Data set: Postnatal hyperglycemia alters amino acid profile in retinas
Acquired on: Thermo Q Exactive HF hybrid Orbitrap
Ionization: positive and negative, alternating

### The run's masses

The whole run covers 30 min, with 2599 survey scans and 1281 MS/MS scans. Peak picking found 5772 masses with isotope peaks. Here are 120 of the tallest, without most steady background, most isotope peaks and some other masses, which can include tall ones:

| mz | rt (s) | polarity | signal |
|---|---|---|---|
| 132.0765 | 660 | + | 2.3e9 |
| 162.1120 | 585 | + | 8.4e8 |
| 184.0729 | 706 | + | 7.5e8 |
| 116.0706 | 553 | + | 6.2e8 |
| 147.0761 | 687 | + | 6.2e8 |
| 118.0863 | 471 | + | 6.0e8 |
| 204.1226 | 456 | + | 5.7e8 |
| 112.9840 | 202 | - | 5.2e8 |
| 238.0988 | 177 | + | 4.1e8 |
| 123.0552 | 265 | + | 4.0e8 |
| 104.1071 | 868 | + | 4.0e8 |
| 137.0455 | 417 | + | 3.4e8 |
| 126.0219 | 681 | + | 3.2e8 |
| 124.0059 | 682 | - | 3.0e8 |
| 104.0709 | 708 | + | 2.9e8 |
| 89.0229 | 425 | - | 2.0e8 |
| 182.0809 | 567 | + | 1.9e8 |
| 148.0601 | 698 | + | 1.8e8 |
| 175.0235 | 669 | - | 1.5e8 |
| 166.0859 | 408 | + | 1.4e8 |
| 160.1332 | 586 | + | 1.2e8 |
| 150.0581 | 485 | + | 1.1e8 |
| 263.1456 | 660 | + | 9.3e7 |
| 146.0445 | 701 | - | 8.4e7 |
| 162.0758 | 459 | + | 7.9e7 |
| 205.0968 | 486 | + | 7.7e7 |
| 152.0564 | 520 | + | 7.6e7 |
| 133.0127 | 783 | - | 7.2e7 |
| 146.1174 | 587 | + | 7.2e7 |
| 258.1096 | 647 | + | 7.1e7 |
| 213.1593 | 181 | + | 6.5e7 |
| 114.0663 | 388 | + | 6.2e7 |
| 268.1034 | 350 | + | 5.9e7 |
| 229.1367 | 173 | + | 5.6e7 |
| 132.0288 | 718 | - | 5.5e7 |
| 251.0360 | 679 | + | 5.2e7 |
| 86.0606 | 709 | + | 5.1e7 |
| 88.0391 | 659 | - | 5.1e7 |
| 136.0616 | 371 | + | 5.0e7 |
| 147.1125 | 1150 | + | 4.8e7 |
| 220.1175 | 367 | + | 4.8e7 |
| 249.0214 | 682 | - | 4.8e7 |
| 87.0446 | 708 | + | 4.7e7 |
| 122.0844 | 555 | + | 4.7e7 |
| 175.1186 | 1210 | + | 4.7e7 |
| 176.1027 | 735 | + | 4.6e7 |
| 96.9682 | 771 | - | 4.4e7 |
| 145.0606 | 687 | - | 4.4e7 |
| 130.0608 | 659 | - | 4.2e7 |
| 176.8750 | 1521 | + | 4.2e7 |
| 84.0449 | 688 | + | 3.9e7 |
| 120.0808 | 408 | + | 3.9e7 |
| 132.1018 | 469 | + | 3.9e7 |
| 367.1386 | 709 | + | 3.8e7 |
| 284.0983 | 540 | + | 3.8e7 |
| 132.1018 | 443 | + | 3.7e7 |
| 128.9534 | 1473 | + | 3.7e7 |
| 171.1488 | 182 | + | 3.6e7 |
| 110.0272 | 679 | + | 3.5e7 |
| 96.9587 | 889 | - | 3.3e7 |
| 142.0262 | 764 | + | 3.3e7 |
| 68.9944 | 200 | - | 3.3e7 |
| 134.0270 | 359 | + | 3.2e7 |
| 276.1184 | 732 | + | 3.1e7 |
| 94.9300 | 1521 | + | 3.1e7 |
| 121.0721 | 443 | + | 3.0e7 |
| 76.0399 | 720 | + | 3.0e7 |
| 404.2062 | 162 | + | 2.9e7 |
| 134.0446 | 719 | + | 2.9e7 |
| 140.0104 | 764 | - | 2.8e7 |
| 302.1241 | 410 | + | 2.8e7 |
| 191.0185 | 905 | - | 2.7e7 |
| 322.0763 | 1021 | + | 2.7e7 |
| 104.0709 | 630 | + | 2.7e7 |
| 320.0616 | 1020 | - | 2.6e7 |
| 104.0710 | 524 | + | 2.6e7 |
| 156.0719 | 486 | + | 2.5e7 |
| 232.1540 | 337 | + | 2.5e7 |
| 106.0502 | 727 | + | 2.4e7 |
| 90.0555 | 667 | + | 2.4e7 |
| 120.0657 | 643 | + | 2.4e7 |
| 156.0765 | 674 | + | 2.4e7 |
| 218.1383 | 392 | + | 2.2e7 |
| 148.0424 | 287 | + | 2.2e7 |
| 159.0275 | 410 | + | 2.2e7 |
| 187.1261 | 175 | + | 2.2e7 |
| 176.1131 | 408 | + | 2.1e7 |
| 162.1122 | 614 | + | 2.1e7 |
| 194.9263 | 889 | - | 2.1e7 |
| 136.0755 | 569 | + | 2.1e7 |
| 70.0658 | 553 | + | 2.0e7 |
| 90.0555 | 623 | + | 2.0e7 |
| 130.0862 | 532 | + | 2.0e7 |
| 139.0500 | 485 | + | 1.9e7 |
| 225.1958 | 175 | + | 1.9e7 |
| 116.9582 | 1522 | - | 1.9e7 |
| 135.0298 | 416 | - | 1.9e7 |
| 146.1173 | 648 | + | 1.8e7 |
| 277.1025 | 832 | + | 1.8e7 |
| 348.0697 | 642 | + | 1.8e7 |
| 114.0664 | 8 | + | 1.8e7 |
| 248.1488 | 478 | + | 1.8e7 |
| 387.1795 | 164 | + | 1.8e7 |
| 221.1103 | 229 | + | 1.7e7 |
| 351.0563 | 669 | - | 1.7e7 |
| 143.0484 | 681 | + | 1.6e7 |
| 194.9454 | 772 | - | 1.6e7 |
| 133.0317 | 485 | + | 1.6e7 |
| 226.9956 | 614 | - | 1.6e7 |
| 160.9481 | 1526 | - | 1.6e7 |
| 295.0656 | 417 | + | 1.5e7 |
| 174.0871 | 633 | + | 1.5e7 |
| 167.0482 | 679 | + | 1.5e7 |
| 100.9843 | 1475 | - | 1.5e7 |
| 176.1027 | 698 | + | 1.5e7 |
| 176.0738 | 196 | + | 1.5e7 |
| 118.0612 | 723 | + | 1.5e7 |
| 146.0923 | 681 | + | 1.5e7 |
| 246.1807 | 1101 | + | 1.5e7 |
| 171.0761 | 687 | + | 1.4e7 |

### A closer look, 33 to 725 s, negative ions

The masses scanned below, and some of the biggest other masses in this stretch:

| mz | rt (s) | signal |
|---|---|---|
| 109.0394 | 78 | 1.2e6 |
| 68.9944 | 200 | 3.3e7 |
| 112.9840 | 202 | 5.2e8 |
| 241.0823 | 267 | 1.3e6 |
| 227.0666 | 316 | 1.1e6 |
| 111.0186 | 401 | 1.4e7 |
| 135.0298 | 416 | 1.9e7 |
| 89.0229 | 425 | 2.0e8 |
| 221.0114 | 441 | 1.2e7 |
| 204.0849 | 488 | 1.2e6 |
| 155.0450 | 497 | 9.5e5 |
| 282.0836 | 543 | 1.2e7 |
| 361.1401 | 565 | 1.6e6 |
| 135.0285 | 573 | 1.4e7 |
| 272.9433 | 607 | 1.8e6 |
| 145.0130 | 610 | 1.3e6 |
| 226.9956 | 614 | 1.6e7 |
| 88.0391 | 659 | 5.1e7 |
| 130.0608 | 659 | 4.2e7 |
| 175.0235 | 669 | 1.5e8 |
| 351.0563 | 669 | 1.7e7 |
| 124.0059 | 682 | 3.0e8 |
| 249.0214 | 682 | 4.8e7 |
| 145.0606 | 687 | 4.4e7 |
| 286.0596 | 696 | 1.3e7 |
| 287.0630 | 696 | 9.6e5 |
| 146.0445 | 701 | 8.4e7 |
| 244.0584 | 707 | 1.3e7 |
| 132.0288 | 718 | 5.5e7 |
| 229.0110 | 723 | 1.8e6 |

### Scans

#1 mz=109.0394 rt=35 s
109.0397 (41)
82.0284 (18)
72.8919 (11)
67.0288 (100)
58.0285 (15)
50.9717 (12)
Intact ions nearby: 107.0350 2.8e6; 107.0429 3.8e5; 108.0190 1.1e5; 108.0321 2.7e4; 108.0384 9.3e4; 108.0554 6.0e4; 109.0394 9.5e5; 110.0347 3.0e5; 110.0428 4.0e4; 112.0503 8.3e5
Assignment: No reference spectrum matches. Formula: undetermined. Neutral losses: HCN to 82.0284, C2H2O to 67.0288.

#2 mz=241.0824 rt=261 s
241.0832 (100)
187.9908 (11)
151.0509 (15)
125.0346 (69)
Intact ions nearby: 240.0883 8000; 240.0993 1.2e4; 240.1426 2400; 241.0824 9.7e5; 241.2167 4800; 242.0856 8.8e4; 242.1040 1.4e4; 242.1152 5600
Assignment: Ion C10H13N2O5-, likely [M-H]- of C10H14N2O5; structure open.

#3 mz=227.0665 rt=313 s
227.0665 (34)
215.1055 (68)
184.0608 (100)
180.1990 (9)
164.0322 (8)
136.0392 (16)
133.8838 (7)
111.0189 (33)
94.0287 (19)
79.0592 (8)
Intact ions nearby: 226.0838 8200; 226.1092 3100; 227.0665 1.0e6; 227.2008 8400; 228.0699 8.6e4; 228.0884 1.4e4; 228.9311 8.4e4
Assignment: The ion is C9H11N2O5-. This scan alone may not settle the call.

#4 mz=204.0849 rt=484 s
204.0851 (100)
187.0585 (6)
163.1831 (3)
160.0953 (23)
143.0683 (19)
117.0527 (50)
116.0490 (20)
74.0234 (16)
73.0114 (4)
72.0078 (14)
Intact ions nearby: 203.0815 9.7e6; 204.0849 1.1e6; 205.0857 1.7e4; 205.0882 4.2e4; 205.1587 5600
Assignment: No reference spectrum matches. Formula: undetermined. Neutral losses: NH3 to 187.0585, CO2 to 160.0953.

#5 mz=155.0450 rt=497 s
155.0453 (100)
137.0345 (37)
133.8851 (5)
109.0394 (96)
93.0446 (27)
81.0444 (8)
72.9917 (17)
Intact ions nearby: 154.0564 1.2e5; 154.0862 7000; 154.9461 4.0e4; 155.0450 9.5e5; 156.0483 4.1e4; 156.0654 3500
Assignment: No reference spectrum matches. Formula: undetermined. Neutral losses: H2O to 137.0345, CH2O2 to 109.0394.

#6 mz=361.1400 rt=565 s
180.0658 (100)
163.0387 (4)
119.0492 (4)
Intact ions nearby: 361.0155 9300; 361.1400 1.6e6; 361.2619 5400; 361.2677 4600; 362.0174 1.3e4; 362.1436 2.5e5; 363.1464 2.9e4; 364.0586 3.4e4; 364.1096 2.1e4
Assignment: The ion is C18H21N2O6-. Another ion of the same compound would help confirm this.

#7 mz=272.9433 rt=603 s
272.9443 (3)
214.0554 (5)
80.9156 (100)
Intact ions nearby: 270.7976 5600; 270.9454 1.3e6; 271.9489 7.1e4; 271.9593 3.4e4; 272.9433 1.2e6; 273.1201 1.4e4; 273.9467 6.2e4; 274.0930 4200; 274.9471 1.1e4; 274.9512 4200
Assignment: Likely inorganic or metal-containing ion.

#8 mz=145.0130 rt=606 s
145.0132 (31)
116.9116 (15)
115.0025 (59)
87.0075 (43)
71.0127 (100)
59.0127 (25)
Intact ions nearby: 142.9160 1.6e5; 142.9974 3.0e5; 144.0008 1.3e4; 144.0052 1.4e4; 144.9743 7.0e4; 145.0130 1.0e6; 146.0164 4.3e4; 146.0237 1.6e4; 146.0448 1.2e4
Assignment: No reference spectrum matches. Formula: undetermined. Neutral losses: CH2O to 115.0025, C2H2O3 to 71.0127, C3H2O3 to 59.0127.

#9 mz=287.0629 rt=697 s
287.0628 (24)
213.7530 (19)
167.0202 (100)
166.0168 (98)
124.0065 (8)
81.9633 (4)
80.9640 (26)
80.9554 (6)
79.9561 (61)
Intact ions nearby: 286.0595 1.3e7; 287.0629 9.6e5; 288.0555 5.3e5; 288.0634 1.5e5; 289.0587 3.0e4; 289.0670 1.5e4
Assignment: Tentative composition C8H16NO8S-. The selected precursor is its M+1 isotope peak.

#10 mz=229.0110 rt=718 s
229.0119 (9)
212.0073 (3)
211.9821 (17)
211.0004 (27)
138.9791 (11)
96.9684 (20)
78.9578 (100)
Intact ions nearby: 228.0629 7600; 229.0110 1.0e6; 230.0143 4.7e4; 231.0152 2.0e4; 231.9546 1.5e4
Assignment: The ion is C5H10O8P-. This scan alone may not settle the call.

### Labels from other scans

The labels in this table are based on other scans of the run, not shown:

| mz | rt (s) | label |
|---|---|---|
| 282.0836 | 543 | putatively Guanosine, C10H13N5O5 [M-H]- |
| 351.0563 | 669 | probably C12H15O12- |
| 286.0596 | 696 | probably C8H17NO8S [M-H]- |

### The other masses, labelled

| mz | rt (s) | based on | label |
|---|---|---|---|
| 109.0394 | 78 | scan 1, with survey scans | probably an isotope peak of 106.0397 |
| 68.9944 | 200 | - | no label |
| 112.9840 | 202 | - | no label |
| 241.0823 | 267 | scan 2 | probably C10H14N2O5 [M-H]- |
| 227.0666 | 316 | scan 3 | probably C9H11N2O5- |
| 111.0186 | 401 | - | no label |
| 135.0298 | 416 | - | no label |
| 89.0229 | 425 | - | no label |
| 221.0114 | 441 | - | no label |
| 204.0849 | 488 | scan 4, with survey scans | probably an isotope peak of 203.0815 |
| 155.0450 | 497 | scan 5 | no label |
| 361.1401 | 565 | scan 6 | probably C18H21N2O6- |
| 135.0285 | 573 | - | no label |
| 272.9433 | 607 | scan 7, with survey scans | probably an isotope peak of 270.9454 |
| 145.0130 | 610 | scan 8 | no label |
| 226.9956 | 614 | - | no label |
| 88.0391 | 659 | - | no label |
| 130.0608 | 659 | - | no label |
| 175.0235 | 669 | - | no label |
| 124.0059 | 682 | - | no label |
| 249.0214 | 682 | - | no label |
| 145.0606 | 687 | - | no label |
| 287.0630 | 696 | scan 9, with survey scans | probably an isotope peak of 286.0596 |
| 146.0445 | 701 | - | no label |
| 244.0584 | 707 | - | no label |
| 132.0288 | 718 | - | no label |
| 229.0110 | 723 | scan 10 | probably C5H10O8P- |